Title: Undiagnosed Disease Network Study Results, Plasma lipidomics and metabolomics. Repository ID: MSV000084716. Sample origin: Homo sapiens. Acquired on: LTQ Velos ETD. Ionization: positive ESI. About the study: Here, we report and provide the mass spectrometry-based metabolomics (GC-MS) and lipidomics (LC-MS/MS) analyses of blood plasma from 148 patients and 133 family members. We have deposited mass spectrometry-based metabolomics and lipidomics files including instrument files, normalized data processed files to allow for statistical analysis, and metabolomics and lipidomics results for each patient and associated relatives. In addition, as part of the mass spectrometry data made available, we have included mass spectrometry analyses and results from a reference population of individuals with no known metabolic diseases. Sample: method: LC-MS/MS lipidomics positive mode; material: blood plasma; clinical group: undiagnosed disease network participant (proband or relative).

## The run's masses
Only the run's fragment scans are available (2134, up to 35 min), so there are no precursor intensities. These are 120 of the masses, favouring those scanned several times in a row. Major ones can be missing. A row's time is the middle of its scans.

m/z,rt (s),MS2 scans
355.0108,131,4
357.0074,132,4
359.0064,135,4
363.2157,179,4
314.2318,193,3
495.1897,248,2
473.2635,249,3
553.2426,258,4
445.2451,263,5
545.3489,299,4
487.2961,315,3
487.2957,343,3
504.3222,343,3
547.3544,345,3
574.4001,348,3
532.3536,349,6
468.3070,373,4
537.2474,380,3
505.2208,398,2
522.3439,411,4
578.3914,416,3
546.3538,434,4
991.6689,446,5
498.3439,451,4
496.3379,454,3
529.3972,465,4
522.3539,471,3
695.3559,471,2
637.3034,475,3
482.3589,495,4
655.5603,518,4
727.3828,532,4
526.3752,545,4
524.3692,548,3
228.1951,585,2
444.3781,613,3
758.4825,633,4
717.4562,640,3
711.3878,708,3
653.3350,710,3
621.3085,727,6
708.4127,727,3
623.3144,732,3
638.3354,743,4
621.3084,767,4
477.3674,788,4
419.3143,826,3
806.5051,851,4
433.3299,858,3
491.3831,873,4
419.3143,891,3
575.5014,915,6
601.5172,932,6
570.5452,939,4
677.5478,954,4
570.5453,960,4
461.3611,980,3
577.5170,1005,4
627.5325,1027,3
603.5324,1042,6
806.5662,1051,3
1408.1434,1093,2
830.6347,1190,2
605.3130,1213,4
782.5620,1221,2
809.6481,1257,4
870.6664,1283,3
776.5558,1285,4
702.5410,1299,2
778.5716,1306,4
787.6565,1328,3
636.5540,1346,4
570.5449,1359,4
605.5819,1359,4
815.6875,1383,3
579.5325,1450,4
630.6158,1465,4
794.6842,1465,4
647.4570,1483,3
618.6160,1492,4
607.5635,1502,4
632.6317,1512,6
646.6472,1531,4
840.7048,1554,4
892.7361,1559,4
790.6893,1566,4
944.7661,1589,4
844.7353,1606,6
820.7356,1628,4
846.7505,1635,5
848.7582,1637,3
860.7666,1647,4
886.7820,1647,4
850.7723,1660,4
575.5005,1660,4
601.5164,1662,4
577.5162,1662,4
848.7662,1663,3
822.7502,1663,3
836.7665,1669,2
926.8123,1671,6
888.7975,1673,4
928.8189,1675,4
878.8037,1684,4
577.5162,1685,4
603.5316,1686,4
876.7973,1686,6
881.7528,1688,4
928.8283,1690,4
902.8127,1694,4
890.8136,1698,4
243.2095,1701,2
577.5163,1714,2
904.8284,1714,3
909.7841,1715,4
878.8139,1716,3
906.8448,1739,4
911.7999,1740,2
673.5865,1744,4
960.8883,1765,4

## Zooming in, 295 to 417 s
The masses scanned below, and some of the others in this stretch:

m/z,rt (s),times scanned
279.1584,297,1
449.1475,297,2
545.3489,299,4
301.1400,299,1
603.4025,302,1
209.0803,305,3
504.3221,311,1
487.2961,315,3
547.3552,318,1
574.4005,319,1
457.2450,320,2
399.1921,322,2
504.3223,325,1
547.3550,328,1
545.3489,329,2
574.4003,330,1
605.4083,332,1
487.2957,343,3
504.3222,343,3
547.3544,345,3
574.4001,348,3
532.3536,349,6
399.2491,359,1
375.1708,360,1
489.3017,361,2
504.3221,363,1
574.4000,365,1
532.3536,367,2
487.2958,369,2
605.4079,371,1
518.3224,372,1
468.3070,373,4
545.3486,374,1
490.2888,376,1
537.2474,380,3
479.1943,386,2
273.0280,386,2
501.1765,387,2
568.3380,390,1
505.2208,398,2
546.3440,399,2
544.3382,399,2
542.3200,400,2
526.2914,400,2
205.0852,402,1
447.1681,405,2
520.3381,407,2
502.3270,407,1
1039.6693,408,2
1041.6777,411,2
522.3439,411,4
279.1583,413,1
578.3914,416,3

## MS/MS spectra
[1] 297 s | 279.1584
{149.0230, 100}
C16H23O4+; most likely C16H22O4 as [M+H]+. No structure assigned. Estimated probability 0.70. Class: Benzene and substituted derivatives.
Peaks:
- 149.0230 = C8H5O3+
Ranked candidates for C16H22O4 [M+H]+:
- Dibutyl phthalate, CCCCOC(=O)c1ccccc1C(=O)OCCCC 0.29
- Diisobutyl phthalate, CC(C)COC(=O)c1ccccc1C(=O)OCC(C)C 0.07
- Octyl hydrogen phthalate, CCCCCCCCOC(=O)c1ccccc1C(=O)O 0.05
- none of these 0.59

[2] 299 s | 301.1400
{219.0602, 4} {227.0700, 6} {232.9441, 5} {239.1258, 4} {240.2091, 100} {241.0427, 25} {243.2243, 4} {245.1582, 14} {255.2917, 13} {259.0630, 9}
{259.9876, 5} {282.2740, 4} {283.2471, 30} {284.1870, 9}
The ion is C16H22NaO4+. This ion alone may not settle the call.

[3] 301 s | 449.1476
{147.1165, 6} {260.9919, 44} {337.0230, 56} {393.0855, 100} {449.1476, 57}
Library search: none. Formula candidates: C19H31O8P2+, score 0.36; C24H27NaO5P+, score 0.11. Mass differences fit C4H8 to 393.0855. By mass alone: 147.1165 C11H15+.

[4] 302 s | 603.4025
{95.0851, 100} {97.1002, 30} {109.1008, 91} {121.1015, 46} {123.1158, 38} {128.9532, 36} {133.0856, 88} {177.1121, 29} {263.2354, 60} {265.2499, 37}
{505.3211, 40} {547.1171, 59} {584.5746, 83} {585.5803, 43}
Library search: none. No formula scored well. By mass alone: 133.0856 C6H13O3+, 121.1015 C9H13+, 109.1008 C8H13+, 95.0851 C7H11+.

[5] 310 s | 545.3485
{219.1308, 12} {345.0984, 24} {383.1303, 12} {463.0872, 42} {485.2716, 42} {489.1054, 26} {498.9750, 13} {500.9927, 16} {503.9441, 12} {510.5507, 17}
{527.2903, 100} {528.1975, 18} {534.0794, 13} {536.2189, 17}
Tentative composition C31H50N2O4P+. This ion alone may not settle the call. Much of the strong signal is not assigned to this ion.

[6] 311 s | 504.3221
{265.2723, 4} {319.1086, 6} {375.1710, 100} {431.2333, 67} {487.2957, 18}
Tentative composition C29H47NO4P+. Estimated probability 0.59.
Peaks:
- 487.2957 = C29H44O4P+ (loss of NH3)
- 431.2333 = C25H36O4P+ (loss of C4H11N)
- 375.1710 = C21H28O4P+
- 319.1086 = C17H20O4P+
Ranked candidates for C29H43O4P [M+NH4]+:
- CC(C)(C)c1cc2c(c(C(C)(C)C)c1)OP(=O)(O)Oc1c(cc(C(C)(C)C)cc1C(C)(C)C)C2 0.47
- none of these 0.53

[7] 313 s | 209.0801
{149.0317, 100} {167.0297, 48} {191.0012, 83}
Tentative composition C11H13O4+. Much of the strong signal is not assigned to this ion.

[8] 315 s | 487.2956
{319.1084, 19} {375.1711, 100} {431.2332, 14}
[M+H]+ of C29H43O4P; best candidate, uncertain: CC(C)(C)c1cc2c(c(C(C)(C)C)c1)OP(=O)(O)Oc1c(cc(C(C)(C)C)cc1C(C)(C)C)C2. Estimated probability 0.54.
Peaks:
- 431.2332 = C25H36O4P+ (loss of C4H8)
- 375.1711 = C21H28O4P+
- 319.1084 = C17H20O4P+
Ranked candidates for C29H43O4P [M+H]+:
- CC(C)(C)c1cc2c(c(C(C)(C)C)c1)OP(=O)(O)Oc1c(cc(C(C)(C)C)cc1C(C)(C)C)C2 0.54
- CC(C)(C)c1ccc2c(C(C)(C)C)c1Cc1c(C(C)(C)C)ccc(c1C(C)(C)C)OP(=O)(O)O2 0.04
- COP1(=O)Oc2c(cc(C(C)(C)C)cc2C(C)(C)C)-c2cc(C(C)(C)C)cc(C(C)(C)C)c2O1 0.04
- CC(C)(C)c1cc2c(c(C(C)(C)C)c1)Cc1c(cc(C(C)(C)C)cc1C(C)(C)C)OP(=O)(O)O2 0.04
- none of these 0.34

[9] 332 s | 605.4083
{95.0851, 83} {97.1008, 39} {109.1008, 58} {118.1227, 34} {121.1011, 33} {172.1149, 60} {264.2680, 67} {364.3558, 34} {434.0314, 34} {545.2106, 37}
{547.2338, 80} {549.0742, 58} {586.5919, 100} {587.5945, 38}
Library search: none. No formula scored well. By mass alone: 121.1011 C9H13+, 118.1227 C6H16NO+, 109.1008 C8H13+, 97.1008 C7H13+, 95.0851 C7H11+.

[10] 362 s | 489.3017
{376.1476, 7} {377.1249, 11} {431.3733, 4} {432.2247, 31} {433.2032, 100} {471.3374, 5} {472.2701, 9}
Tentative composition C29H44O4P+. The selected precursor is its M+2 isotope peak.

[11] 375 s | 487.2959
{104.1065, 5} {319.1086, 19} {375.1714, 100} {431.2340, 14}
[M+H]+ of C29H43O4P; best candidate, uncertain: CC(C)(C)c1cc2c(c(C(C)(C)C)c1)OP(=O)(O)Oc1c(cc(C(C)(C)C)cc1C(C)(C)C)C2. Estimated probability 0.53.
Peaks:
- 431.2340 = C25H36O4P+ (loss of C4H8)
- 375.1714 = C21H28O4P+
- 319.1086 = C17H20O4P+
Ranked candidates for C29H43O4P [M+H]+:
- CC(C)(C)c1cc2c(c(C(C)(C)C)c1)OP(=O)(O)Oc1c(cc(C(C)(C)C)cc1C(C)(C)C)C2 0.53
- CC(C)(C)c1ccc2c(C(C)(C)C)c1Cc1c(C(C)(C)C)ccc(c1C(C)(C)C)OP(=O)(O)O2 0.04
- COP1(=O)Oc2c(cc(C(C)(C)C)cc2C(C)(C)C)-c2cc(C(C)(C)C)cc(C(C)(C)C)c2O1 0.04
- CC(C)(C)c1cc2c(c(C(C)(C)C)c1)Cc1c(cc(C(C)(C)C)cc1C(C)(C)C)OP(=O)(O)O2 0.04
- none of these 0.35

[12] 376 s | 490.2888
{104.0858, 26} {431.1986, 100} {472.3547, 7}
The ion is C22H46NNaO7P+. This scan alone may not settle the call. Much of the strong signal is not assigned to this ion.

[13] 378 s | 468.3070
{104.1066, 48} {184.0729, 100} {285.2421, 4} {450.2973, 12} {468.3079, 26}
Fragments are those of a lysophosphatidylcholine. Mass fits LPC 14:0, C22H46NO7P, as [M+H]+.
Peaks:
- 468.3079 = C22H47NO7P+ (precursor)
- 450.2973 = C22H45NO6P+ (loss of H2O)
- 184.0729 = C5H15NO4P+
- 104.1066 = C5H14NO+

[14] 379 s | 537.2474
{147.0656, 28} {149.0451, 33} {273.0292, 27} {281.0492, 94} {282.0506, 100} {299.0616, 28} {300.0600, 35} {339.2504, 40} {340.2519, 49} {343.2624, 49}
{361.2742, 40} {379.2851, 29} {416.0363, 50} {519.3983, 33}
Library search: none. No formula scored well. By mass alone: 149.0451 C6H5N4O+.

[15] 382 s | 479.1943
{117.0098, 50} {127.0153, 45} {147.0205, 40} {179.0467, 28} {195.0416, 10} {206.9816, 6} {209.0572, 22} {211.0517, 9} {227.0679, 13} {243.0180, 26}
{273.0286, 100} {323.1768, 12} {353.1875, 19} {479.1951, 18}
C21H37O8P2+; most likely C21H36O8P2 as [M+H]+. No structure assigned. Estimated probability 0.81.
Peaks:
- 479.1951 = C21H37O8P2+ (precursor)
- 353.1875 = C19H30O4P+
- 323.1768 = C18H28O3P+
- 273.0286 = C7H15O7P2+
- 243.0180 = C6H13O6P2+
- 211.0517 = C10H12O3P+
- 209.0572 = C7H14O5P+
- 206.9816 = C2H9O7P2+
- 195.0416 = C6H12O5P+
- 179.0467 = C6H12O4P+
- 147.0205 = C5H8O3P+
- 127.0153 = C2H8O4P+
Ranked candidates for C21H36O8P2 [M+H]+:
- COP(=O)(OC)OCC1(CO)COP(Oc2ccc(C(C)(C)C)cc2C(C)(C)C)OC1 (in silico) 0.13
- none of these 0.87

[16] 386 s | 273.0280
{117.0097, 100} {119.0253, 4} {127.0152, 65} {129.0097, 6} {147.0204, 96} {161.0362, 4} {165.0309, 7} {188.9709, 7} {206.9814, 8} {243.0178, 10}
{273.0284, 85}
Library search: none. Formula candidates: C7H15O7P2+, score 0.35; C12H11NaO4P+, score 0.09. Mass differences fit CH2O to 243.0178.

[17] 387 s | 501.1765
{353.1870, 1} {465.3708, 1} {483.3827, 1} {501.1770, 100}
Appears at about the same time as scan 15, and the two masses fit one molecule, C21H36O8P2, as [M+H]+ there and [M+Na]+ here. That would make the ion C21H36NaO8P2+.

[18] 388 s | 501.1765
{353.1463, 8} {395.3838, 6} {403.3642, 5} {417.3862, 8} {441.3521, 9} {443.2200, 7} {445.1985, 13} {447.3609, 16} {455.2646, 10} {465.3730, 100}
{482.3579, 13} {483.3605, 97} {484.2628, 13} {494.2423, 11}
Appears at about the same time as scan 15, and the two masses fit one molecule, C21H36O8P2, as [M+H]+ there and [M+Na]+ here. The ion is then C21H36NaO8P2+.

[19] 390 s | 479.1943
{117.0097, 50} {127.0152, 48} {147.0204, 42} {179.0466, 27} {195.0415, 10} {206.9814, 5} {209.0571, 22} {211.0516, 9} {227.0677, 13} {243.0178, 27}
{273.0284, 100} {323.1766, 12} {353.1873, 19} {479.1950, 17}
C21H37O8P2+; most likely C21H36O8P2 as [M+H]+. No structure assigned. Estimated probability 0.81.
Peaks:
- 479.1950 = C21H37O8P2+ (precursor)
- 353.1873 = C19H30O4P+
- 323.1766 = C18H28O3P+
- 273.0284 = C7H15O7P2+
- 243.0178 = C6H13O6P2+
- 211.0516 = C10H12O3P+
- 209.0571 = C7H14O5P+
- 206.9814 = C2H9O7P2+
- 195.0415 = C6H12O5P+
- 179.0466 = C6H12O4P+
- 147.0204 = C5H8O3P+
- 127.0152 = C2H8O4P+
Ranked candidates for C21H36O8P2 [M+H]+:
- COP(=O)(OC)OCC1(CO)COP(Oc2ccc(C(C)(C)C)cc2C(C)(C)C)OC1 (in silico) 0.13
- none of these 0.87

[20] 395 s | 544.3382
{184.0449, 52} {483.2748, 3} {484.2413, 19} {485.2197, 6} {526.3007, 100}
Tentative composition C28H51NO7P+. This scan alone may not settle the call.

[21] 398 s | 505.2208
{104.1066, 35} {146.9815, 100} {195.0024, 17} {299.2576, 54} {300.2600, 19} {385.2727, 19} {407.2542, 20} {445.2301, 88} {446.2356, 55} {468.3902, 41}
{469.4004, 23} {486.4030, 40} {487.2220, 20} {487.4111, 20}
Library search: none. No formula scored well. By mass alone: 104.1066 C5H14NO+.

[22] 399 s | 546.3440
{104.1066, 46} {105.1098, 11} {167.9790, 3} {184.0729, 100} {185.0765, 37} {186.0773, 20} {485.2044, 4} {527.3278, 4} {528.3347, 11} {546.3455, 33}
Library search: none. No formula scored well. Mass differences fit H2O to 528.3347. By mass alone: 104.1066 C5H14NO+.

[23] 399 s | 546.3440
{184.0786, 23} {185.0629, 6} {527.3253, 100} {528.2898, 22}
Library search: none. Formula candidates: C28H52NO7S+, score 0.58. If C28H52NO7S+: assigned ions: 185.0629 C9H13O2S+, 184.0786 C9H14NOS+.

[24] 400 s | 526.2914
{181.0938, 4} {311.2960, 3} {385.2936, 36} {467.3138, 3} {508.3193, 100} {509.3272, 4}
The ion is C27H45NO7P+. This scan alone may not settle the call.

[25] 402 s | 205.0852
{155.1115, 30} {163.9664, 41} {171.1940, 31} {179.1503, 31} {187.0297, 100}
Tentative composition C12H13O3+.

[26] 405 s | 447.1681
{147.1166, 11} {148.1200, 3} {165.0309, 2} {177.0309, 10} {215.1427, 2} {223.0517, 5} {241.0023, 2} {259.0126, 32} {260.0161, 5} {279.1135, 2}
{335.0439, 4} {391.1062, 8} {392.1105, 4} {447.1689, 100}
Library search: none. No formula scored well. Mass differences fit C4H8 to 391.1062. By mass alone: 147.1166 C11H15+.

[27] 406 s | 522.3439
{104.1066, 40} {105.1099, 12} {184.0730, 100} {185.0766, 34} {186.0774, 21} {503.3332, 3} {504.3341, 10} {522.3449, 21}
A weak lead: LPC 18:2, C26H50NO7P, [M+H]+. The selected precursor is its M+2 isotope peak. Estimated probability 0.52.

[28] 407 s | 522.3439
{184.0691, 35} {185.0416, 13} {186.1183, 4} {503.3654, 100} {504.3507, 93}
Tentative composition C26H51NO7P+. The selected precursor is its M+2 isotope peak.

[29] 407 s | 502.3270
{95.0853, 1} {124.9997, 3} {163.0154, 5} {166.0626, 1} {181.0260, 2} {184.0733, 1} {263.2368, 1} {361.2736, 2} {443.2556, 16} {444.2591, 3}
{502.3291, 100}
Tentative composition C26H49NO6P+. Estimated probability 0.88.
Peaks:
- 502.3291 = C26H49NO6P+ (precursor)
- 443.2556 = C23H40O6P+ (loss of C3H9N)
- 361.2736 = C23H37O3+
- 263.2368 = C18H31O+
- 184.0733 = C5H15NO4P+
- 181.0260 = C5H10O5P+
- 166.0626 = C5H13NO3P+
- 163.0154 = C5H8O4P+
- 124.9997 = C2H6O4P+

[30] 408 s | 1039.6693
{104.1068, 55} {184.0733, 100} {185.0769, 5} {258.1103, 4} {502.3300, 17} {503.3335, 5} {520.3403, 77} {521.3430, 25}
Tentative composition C52H101N2O14P2+. Estimated probability 0.84.
Peaks:
- 502.3300 = C33H44NO3+
- 184.0733 = C5H15NO4P+
- 104.1068 = C5H14NO+

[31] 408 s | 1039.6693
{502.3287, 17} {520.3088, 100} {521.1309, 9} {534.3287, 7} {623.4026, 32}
Tentative composition C52H101N2O14P2+. This scan alone may not settle the call. Much of the strong signal is not assigned to this ion.

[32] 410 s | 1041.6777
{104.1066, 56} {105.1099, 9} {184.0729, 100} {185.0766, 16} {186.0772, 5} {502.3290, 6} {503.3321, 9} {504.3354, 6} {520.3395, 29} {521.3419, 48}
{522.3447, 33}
Tentative composition C52H101N2O14P2+. The selected precursor is its M+2 isotope peak. Estimated probability 0.62.

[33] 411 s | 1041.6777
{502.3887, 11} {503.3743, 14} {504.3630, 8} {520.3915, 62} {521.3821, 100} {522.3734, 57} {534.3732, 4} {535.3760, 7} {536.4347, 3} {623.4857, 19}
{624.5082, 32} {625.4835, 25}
Tentative composition C52H101N2O14P2+. The selected precursor is its M+2 isotope peak.

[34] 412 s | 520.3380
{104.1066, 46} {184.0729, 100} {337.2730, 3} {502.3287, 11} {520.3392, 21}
Fragments are those of a lysophosphatidylcholine. Mass fits LPC 18:2, C26H50NO7P, as [M+H]+.
Peaks:
- 520.3392 = C26H51NO7P+ (precursor)
- 502.3287 = C26H49NO6P+ (loss of H2O)
- 184.0729 = C5H15NO4P+
- 104.1066 = C5H14NO+

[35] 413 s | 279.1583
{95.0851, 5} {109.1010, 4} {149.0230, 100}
[M+H]+ of C16H22O4; a weak lead is Dibutyl phthalate, CCCCOC(=O)c1ccccc1C(=O)OCCCC or something close to it. Estimated probability 0.52. Class: Benzene and substituted derivatives.
Peaks:
- 149.0230 = C8H5O3+
- 109.1010 = C8H13+
- 95.0851 = C7H11+

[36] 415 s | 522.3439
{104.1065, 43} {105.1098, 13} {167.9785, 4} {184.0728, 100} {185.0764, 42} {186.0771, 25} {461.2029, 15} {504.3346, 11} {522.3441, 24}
A weak lead: LPC 18:2, C26H50NO7P, [M+H]+. The selected precursor is its M+2 isotope peak. Estimated probability 0.65.

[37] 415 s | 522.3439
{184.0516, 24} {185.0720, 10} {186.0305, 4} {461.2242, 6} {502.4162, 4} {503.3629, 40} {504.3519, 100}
Tentative composition C26H51NO7P+. The selected precursor is its M+2 isotope peak.

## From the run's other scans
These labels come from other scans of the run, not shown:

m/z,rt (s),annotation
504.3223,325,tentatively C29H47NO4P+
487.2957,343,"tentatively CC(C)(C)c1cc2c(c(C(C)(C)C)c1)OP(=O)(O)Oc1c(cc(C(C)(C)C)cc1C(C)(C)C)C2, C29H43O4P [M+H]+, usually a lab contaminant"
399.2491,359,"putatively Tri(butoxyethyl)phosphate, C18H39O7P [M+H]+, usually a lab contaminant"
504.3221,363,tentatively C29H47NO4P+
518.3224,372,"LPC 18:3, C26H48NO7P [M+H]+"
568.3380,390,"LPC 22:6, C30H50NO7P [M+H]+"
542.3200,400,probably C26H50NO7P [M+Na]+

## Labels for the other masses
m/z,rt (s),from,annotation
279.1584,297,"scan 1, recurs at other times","probably C16H22O4 [M+H]+ (perhaps background, or a peak's tail)"
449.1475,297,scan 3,not assigned
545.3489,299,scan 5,tentatively C31H50N2O4P+ (the spectrum may be mixed)
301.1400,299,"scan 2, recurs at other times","probably C16H22NaO4+ (perhaps background, or a peak's tail)"
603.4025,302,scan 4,not assigned
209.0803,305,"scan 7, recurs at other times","tentatively C11H13O4+ (the spectrum may be mixed) (perhaps background, or a peak's tail)"
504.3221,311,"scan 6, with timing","probably [M+NH4]+ of the molecule that gives 487.2961 (C29H43O4P), usually a lab contaminant"
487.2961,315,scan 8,"tentatively CC(C)(C)c1cc2c(c(C(C)(C)C)c1)OP(=O)(O)Oc1c(cc(C(C)(C)C)cc1C(C)(C)C)C2, C29H43O4P [M+H]+, usually a lab contaminant"
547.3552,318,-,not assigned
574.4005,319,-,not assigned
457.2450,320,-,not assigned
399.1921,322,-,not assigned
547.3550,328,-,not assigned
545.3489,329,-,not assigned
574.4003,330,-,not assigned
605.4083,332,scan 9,not assigned
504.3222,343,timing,"probably [M+NH4]+ of the molecule that gives 487.2957 (C29H43O4P), usually a lab contaminant"
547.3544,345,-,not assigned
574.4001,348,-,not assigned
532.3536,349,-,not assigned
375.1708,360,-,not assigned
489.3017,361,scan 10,perhaps an isotope peak of C29H44O4P+
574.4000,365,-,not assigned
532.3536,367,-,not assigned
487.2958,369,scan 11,"tentatively CC(C)(C)c1cc2c(c(C(C)(C)C)c1)OP(=O)(O)Oc1c(cc(C(C)(C)C)cc1C(C)(C)C)C2, C29H43O4P [M+H]+, usually a lab contaminant"
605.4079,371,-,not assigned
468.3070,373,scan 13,"LPC 14:0, C22H46NO7P [M+H]+"
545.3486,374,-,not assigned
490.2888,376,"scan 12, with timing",probably [M+Na]+ of the molecule that gives 468.3070 (LPC 14:0)
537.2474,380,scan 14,not assigned
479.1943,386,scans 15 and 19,probably C21H36O8P2 [M+H]+
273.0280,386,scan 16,not assigned
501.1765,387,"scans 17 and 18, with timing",probably [M+Na]+ of the molecule that gives 479.1943 (C21H36O8P2)
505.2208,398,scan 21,not assigned
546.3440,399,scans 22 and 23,not assigned
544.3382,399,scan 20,tentatively C28H51NO7P+
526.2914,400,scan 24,probably C27H45NO7P+
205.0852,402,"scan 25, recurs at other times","tentatively C12H13O3+ (perhaps background, or a peak's tail)"
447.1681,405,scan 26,not assigned
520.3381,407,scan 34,"LPC 18:2, C26H50NO7P [M+H]+"
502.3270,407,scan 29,tentatively C26H49NO6P+
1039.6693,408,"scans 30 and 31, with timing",probably [2M+H]+ of the molecule that gives 520.3381 (LPC 18:2)
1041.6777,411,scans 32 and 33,perhaps an isotope peak of C52H101N2O14P2+
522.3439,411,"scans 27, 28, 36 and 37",perhaps an isotope peak of C26H51NO7P+
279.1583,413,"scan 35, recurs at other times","tentatively Dibutyl phthalate or an isomer, C16H22O4 [M+H]+, usually a lab contaminant (perhaps background, or a peak's tail)"
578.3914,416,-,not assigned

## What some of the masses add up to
- At 315 s, 2 masses probably come from one molecule, tentatively CC(C)(C)c1cc2c(c(C(C)(C)C)c1)OP(=O)(O)Oc1c(cc(C(C)(C)C)cc1C(C)(C)C)C2 (C29H43O4P), usually a lab contaminant: 487.2961 [M+H]+ and 504.3221 [M+NH4]+.
- At 343 s, 2 masses probably come from one molecule, tentatively CC(C)(C)c1cc2c(c(C(C)(C)C)c1)OP(=O)(O)Oc1c(cc(C(C)(C)C)cc1C(C)(C)C)C2 (C29H43O4P), usually a lab contaminant: 487.2957 [M+H]+ and 504.3222 [M+NH4]+.
- At 373 s, 2 masses probably come from one molecule, LPC 14:0 (C22H46NO7P): 468.3070 [M+H]+ and 490.2888 [M+Na]+.
- At 386 s, 2 masses probably come from one molecule, C21H36O8P2: 479.1943 [M+H]+ and 501.1765 [M+Na]+.
- At 407 s, 2 masses probably come from one molecule, LPC 18:2 (C26H50NO7P): 520.3381 [M+H]+ and 1039.6693 [2M+H]+.